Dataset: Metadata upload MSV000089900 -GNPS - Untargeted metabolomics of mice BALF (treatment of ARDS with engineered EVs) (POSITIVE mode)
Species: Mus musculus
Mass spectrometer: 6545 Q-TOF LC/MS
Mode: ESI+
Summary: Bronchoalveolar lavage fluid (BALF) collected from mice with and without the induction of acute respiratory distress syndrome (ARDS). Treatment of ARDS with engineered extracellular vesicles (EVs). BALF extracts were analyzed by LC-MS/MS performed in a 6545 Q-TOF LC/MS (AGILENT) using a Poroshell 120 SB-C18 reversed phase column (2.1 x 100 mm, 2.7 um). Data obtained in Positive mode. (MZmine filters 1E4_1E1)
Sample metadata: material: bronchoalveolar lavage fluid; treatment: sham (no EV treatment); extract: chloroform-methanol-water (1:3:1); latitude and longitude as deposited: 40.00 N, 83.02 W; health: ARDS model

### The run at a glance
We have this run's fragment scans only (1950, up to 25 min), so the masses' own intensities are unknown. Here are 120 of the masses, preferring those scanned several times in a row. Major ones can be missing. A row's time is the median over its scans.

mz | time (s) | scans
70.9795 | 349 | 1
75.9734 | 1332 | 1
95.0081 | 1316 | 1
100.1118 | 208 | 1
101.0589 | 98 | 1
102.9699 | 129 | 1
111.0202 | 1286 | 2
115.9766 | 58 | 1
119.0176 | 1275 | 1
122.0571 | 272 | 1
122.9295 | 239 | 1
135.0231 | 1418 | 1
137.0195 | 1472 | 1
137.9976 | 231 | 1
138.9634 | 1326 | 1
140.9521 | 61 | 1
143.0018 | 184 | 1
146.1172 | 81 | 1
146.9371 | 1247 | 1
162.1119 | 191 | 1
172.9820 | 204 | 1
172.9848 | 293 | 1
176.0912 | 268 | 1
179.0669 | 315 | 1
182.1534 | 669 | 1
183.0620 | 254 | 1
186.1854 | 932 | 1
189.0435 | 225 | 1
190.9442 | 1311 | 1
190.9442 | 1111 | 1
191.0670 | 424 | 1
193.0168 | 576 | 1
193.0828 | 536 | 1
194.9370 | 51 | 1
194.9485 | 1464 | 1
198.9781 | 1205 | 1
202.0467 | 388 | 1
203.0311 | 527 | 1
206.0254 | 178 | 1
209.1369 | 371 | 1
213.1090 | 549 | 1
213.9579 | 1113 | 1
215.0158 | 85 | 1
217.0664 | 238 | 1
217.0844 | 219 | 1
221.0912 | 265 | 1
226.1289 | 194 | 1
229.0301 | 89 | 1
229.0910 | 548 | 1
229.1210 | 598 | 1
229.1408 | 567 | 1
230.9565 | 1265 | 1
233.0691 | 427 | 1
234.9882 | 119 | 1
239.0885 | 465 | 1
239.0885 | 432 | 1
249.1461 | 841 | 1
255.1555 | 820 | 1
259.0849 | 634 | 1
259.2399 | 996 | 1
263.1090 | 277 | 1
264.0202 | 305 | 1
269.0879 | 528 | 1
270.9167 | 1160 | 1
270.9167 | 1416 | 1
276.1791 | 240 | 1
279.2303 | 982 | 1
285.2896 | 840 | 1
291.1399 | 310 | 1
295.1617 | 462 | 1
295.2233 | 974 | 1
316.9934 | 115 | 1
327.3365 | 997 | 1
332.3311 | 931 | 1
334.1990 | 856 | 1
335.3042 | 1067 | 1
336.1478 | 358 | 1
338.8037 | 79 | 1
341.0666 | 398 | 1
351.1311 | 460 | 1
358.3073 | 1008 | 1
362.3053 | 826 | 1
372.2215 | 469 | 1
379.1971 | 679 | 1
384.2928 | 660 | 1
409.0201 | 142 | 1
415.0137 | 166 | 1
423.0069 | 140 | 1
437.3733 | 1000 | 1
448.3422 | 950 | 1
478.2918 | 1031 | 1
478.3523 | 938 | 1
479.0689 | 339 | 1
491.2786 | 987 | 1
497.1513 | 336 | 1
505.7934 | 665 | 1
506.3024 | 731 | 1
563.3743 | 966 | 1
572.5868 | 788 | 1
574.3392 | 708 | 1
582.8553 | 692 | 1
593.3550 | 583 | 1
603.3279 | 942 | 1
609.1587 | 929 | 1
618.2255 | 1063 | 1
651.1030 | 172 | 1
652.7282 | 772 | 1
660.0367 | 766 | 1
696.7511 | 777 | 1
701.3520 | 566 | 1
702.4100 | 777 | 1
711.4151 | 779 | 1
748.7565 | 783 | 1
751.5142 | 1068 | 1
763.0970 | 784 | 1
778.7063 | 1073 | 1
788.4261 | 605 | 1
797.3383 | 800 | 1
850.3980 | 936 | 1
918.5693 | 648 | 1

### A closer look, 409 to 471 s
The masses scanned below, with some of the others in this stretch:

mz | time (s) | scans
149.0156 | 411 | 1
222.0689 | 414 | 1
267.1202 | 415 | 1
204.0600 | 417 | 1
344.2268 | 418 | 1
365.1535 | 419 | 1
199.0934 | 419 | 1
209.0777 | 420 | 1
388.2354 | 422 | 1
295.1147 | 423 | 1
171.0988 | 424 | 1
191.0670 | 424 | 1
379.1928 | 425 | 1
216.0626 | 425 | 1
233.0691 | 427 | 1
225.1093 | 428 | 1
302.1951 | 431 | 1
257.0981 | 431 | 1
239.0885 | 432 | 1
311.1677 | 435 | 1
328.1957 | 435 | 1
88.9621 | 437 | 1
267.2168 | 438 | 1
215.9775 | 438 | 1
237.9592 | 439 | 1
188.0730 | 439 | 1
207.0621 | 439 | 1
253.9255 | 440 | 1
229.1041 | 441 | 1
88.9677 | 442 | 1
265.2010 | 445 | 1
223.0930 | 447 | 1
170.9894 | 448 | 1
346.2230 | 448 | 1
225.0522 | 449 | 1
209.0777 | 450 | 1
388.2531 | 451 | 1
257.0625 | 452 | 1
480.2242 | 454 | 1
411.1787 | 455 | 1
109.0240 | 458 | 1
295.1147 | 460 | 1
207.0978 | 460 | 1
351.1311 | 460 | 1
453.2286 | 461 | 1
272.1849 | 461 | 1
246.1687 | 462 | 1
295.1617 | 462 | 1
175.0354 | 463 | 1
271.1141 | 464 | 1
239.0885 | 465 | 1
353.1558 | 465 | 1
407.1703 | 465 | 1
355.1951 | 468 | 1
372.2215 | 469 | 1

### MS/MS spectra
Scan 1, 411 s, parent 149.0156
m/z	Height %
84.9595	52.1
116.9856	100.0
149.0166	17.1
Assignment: Likely inorganic or metal-containing ion. Estimated probability 0.80.

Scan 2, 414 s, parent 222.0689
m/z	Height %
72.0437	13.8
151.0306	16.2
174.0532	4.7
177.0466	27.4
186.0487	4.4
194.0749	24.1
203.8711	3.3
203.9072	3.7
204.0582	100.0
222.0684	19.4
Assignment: Ion C10H12N3OS+, likely [M+H]+ of C10H11N3OS; structure open. Estimated probability 0.72.
Peak assignments: m/z 72.0437 C3H6NO+ (loss of C7H6N2S); m/z 177.0466 C9H9N2S+ (loss of CH3NO); m/z 194.0749 C9H12N3S+ (loss of CO); m/z 204.0582 C10H10N3S+ (loss of H2O); m/z 222.0684 C10H12N3OS+ (precursor)

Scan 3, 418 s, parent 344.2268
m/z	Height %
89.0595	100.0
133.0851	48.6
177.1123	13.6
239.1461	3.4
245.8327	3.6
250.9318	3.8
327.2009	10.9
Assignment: C14H30O8, seen as [M+NH4]+; assigned to heptaethylene glycol, OCCOCCOCCOCCOCCOCCOCCO. Estimated probability 0.94.
Candidates for C14H30O8 [M+NH4]+, with the chance of each: heptaethylene glycol, OCCOCCOCCOCCOCCOCCOCCO: 94%; not listed: 6%
Peak assignments: m/z 89.0595 C4H9O2+ (piece *CCOCCO); m/z 133.0851 C6H13O3+ (piece *CCOCCOCCO); m/z 177.1123 C8H17O4+ (piece *CCOCCOCCOCCO); m/z 327.2009 C14H31O8+ (loss of NH3)

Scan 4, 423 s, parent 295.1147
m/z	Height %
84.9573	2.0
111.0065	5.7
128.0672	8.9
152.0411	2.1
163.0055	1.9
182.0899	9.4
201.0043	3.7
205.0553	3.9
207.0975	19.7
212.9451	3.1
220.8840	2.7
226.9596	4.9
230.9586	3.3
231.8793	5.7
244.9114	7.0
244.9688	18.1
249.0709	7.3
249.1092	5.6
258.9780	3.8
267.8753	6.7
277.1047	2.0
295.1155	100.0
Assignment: Precursor loses H2O to 277.1047, CH2O2 to 249.1092. No formula scored well. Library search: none.

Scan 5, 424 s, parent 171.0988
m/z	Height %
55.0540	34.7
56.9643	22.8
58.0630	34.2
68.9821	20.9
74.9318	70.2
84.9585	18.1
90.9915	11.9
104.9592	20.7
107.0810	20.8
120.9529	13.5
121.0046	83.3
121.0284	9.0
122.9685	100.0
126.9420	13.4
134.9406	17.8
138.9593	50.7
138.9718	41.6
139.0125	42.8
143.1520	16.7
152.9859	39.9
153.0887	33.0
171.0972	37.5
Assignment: Precursor loses H2O to 153.0887. No formula scored well. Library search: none.

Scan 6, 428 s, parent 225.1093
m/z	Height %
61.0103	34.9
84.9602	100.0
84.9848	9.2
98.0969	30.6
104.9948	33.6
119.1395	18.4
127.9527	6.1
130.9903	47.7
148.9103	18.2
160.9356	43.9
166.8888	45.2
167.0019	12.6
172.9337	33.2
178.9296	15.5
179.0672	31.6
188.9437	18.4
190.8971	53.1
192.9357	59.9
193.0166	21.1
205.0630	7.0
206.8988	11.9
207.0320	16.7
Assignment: Precursor loses C2H6O to 179.0672. No formula scored well. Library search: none.

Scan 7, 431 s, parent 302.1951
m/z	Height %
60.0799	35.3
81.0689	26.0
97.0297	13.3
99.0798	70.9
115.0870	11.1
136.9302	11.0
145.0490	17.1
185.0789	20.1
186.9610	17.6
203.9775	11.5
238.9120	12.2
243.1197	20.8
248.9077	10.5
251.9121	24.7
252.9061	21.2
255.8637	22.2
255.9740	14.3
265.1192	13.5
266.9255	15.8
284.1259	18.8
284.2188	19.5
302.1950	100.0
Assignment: Ion C15H28NO5+, likely [M+H]+ of C15H27NO5; structure open.

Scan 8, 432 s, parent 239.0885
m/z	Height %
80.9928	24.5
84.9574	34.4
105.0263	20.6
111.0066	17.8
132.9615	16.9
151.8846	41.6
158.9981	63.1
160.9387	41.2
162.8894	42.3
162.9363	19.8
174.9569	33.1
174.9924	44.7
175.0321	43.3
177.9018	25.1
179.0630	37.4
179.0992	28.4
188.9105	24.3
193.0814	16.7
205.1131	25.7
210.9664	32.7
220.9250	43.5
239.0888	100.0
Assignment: No formula scored well. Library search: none.

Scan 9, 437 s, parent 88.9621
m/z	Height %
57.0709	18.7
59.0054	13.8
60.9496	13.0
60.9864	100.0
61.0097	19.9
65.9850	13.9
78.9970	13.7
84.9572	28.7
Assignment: Likely inorganic or metal-containing ion. This scan alone may not settle the call. Estimated probability 0.69.

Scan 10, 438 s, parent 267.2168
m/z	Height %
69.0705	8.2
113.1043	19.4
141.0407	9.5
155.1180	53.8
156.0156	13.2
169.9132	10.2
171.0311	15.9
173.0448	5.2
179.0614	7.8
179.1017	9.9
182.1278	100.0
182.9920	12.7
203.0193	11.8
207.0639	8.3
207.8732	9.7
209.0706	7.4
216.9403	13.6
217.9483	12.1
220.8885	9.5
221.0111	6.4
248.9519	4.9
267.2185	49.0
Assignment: No formula scored well. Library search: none.

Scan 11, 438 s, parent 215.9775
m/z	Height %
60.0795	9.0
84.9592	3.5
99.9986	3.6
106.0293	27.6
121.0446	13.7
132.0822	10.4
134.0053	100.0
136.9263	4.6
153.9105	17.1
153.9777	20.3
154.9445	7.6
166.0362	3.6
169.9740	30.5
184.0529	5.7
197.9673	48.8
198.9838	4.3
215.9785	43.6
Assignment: Tentatively 2-Benzothiazolesulfonic acid, O=S(=O)(O)c1nc2ccccc2s1 or a related isomer (C7H5NO3S2, [M+H]+). Estimated probability 0.56.
Candidates for C7H5NO3S2 [M+H]+, with the chance of each: 2-Benzothiazolesulfonic acid, O=S(=O)(O)c1nc2ccccc2s1: 46%; not listed: 54%
Peak assignments: m/z 106.0293 C6H4NO+ (loss of CH2O2S2); m/z 134.0053 C7H4NS+ (loss of H2O3S); m/z 153.9777 C6H4NS2+ (loss of CH2O3); m/z 197.9673 C7H4NO2S2+ (loss of H2O); m/z 215.9785 C7H6NO3S2+ (precursor)

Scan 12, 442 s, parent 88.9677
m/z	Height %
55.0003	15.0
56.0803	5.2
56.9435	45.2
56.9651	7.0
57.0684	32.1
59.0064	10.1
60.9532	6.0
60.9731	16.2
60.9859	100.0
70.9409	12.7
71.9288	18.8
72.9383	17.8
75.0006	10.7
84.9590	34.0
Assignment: Likely inorganic or metal-containing ion. Estimated probability 0.80.

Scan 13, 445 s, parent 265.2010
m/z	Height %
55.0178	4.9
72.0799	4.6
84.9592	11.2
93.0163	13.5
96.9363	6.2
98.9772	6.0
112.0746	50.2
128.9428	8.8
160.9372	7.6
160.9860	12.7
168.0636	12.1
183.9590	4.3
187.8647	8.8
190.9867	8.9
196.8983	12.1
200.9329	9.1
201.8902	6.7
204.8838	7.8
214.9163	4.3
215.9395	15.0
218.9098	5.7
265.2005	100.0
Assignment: No formula scored well. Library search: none.

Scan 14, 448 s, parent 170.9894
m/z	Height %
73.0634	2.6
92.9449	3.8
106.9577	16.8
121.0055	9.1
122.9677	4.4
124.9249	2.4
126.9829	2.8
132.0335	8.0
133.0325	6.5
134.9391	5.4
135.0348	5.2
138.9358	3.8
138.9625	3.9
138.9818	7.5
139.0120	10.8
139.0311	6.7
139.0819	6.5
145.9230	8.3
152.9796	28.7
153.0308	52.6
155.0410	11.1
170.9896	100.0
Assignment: Ion formula C4H4NaO6+; adduct and structure open. This scan alone may not settle the call.

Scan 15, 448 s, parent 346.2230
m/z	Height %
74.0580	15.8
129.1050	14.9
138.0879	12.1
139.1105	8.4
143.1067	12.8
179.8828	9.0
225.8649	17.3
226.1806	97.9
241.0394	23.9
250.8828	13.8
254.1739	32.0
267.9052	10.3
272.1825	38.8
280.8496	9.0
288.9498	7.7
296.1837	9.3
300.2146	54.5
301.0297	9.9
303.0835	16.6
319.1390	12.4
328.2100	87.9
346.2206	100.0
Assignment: Tentative formulas, best first: C17H32NO6+, score 0.86. Top candidate: [M+H]+ of C17H31NO6. If C17H32NO6+: assigned ions: 328.2100 C17H30NO5+, 300.2146 C16H30NO4+, 296.1837 C16H26NO4+, 254.1739 C14H24NO3+, 226.1806 C13H24NO2+, 143.1067 C8H15O2+, 139.1105 C9H15O+. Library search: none.

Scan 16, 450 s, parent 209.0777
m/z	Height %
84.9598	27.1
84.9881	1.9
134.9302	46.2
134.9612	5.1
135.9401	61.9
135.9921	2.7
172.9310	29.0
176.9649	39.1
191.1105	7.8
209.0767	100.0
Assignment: Ion formula probably C9H14NaO4+. Another ion of the same compound would help confirm this. Some main peaks are unassigned, so the spectrum may be mixed.

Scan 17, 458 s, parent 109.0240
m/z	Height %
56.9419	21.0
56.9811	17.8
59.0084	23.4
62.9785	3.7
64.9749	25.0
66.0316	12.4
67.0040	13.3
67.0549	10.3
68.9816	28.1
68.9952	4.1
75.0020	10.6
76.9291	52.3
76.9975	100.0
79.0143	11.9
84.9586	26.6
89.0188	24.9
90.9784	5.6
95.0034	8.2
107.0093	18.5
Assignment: Precursor loses HF to 89.0188, CH2O to 79.0143, CH4O to 76.9975. No formula scored well. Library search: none.

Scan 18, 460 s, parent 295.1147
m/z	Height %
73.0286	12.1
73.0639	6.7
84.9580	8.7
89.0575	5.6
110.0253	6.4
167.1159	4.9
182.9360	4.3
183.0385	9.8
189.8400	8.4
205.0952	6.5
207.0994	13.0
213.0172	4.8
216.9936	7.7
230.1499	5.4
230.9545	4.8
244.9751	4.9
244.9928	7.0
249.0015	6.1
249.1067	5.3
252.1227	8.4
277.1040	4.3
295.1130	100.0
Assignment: Precursor loses H2O to 277.1040. No formula scored well. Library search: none.

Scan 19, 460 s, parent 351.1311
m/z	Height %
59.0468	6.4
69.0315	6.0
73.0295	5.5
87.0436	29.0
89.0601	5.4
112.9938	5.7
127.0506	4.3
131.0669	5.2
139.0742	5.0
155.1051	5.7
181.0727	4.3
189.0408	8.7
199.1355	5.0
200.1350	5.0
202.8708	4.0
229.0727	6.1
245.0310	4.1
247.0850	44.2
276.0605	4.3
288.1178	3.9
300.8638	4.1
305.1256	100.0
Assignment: Precursor loses CH2O2 to 305.1256. No formula scored well. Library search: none.

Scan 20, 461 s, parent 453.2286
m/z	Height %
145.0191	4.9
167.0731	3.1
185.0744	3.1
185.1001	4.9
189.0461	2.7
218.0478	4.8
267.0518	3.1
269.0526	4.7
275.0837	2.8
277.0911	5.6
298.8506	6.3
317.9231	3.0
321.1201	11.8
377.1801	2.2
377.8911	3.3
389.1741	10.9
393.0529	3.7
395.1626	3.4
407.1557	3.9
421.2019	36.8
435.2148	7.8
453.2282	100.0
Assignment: Ion formula probably C25H30FN4O3+. Estimated probability 0.55.
Peak assignments: m/z 185.0744 C13H10F+; m/z 189.0461 C10H6FN2O+; m/z 267.0518 C13H7N4O3+ (loss of C12H23F); m/z 321.1201 C19H17N2O3+ (loss of C6H13FN2); m/z 389.1741 C23H22FN4O+; m/z 421.2019 C24H26FN4O2+ (loss of CH4O); m/z 435.2148 C25H28FN4O2+ (loss of H2O); m/z 453.2282 C25H30FN4O3+ (precursor)

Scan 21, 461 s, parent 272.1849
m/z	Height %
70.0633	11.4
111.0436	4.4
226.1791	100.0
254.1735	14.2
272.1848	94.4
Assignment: Ion C14H26NO4+, likely [M+H]+ of C14H25NO4; structure open. Estimated probability 0.90.
Peak assignments: m/z 111.0436 C6H7O2+ (loss of C8H19NO2); m/z 226.1791 C13H24NO2+ (loss of CH2O2); m/z 254.1735 C14H24NO3+ (loss of H2O); m/z 272.1848 C14H26NO4+ (precursor)

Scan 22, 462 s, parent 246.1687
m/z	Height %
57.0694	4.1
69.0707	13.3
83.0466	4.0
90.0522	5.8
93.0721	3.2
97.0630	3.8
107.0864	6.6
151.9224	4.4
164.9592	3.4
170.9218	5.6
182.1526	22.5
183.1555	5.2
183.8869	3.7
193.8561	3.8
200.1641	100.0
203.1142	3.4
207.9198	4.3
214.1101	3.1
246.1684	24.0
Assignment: Ion formula C12H24NO4+; adduct and structure open. Estimated probability 1.00.
Peak assignments: m/z 57.0694 C4H9+ (loss of C8H15NO4); m/z 69.0707 C5H9+ (loss of C7H15NO4); m/z 182.1526 C11H20NO+ (loss of CH2O2 + H2O); m/z 200.1641 C11H22NO2+ (loss of CH2O2); m/z 246.1684 C12H24NO4+ (precursor)

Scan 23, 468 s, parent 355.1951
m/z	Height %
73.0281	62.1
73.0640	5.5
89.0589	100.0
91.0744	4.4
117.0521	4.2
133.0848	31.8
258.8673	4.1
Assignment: Ion C15H31O9+, likely [M+H]+ of C15H30O9; structure open. Estimated probability 0.96.
Candidates for C15H30O9 [M+H]+, with the chance of each: O=COCCOCCOCCOCCOCCOCCOCCO (in silico): 22%; not listed: 78%
Peak assignments: m/z 73.0281 C3H5O2+; m/z 73.0640 C4H9O+; m/z 89.0589 C4H9O2+; m/z 91.0744 C4H11O2+; m/z 133.0848 C6H13O3+

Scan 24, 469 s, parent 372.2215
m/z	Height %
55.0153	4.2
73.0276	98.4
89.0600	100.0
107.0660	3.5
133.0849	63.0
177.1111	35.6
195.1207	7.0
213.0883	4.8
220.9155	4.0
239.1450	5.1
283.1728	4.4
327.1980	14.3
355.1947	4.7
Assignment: Elutes with scan 23, and together they fit one molecule, C15H30O9, as [M+H]+ there and [M+NH4]+ here. That would make the ion C15H34NO9+.
Candidates for C15H30O9 [M+NH4]+, with the chance of each: O=COCCOCCOCCOCCOCCOCCOCCO (in silico): 22%; O=C(O)CCOCCOCCOCCOCCOCCOCCO: 5%; not listed: 73%
Peak assignments: m/z 73.0276 C3H5O2+; m/z 89.0600 C4H9O2+; m/z 133.0849 C6H13O3+; m/z 177.1111 C8H17O4+ (loss of C7H17NO5); m/z 195.1207 C8H19O5+ (loss of C7H15NO4); m/z 283.1728 C12H27O7+ (loss of C3H7NO2); m/z 327.1980 C14H31O8+ (loss of CH3NO); m/z 355.1947 C15H31O9+ (loss of NH3)

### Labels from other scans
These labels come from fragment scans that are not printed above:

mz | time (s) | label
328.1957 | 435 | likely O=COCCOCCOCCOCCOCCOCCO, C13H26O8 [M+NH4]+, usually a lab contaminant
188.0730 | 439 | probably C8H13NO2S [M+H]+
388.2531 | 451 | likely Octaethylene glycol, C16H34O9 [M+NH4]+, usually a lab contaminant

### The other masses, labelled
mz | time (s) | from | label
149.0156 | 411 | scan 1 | probably an inorganic or metal-containing ion
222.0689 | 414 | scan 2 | probably C10H11N3OS [M+H]+
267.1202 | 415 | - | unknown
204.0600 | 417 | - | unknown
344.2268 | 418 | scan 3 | heptaethylene glycol, C14H30O8 [M+NH4]+, usually a lab contaminant
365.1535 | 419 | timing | probably [M+K]+ of the molecule that gives 344.2268 (heptaethylene glycol), usually a lab contaminant
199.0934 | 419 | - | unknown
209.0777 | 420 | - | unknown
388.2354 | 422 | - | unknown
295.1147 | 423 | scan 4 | unknown
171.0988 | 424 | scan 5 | unknown
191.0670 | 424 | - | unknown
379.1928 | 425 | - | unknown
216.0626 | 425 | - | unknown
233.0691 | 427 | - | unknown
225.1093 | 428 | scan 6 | unknown
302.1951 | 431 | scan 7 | probably C15H27NO5 [M+H]+
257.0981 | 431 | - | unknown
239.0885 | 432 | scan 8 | unknown
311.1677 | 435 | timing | probably [M+H]+ of the molecule that gives 328.1957 (likely O=COCCOCCOCCOCCOCCOCCO), usually a lab contaminant
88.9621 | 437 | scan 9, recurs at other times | probably an inorganic or metal-containing ion (perhaps background, or a peak's tail)
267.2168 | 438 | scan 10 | unknown
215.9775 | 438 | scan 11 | tentatively 2-Benzothiazolesulfonic acid or an isomer, C7H5NO3S2 [M+H]+, usually a lab contaminant
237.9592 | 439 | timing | probably [M+Na]+ of the molecule that gives 215.9775 (tentatively 2-Benzothiazolesulfonic acid or an isomer), usually a lab contaminant
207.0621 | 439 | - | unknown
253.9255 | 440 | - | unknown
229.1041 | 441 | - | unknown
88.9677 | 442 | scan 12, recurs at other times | probably an inorganic or metal-containing ion (perhaps background, or a peak's tail)
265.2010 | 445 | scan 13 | unknown
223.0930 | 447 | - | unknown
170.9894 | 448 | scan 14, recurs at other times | probably C4H4NaO6+ (perhaps background, or a peak's tail)
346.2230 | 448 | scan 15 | unknown
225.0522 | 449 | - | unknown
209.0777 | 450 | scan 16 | tentatively C9H14NaO4+ (the spectrum may be mixed)
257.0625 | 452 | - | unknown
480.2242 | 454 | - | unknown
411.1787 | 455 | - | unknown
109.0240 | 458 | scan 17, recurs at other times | unknown (perhaps background, or a peak's tail)
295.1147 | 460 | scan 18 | unknown
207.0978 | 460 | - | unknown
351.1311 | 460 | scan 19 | unknown
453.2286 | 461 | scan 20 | tentatively C25H30FN4O3+
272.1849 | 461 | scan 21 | probably C14H25NO4 [M+H]+
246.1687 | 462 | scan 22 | C12H24NO4+
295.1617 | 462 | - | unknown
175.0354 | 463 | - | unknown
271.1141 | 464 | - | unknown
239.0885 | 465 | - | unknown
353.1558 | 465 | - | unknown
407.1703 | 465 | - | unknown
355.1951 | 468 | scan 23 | probably C15H30O9 [M+H]+, in a PEG-type series, so probably a contaminant
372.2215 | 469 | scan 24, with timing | probably [M+NH4]+ of the molecule that gives 355.1951 (C15H30O9), in a PEG-type series, so probably a contaminant

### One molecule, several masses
- At 418 s, 2 masses probably come from one molecule, heptaethylene glycol (C14H30O8), usually a lab contaminant: 344.2268 [M+NH4]+ and 365.1535 [M+K]+.
- At 435 s, 2 masses probably come from one molecule, likely O=COCCOCCOCCOCCOCCOCCO (C13H26O8), usually a lab contaminant: 328.1957 [M+NH4]+ and 311.1677 [M+H]+.
- At 438 s, 2 masses probably come from one molecule, tentatively 2-Benzothiazolesulfonic acid or an isomer (C7H5NO3S2), usually a lab contaminant: 215.9775 [M+H]+ and 237.9592 [M+Na]+.
- At 468 s, 2 masses probably come from one molecule, C15H30O9, in a PEG-type series, so probably a contaminant: 355.1951 [M+H]+ and 372.2215 [M+NH4]+.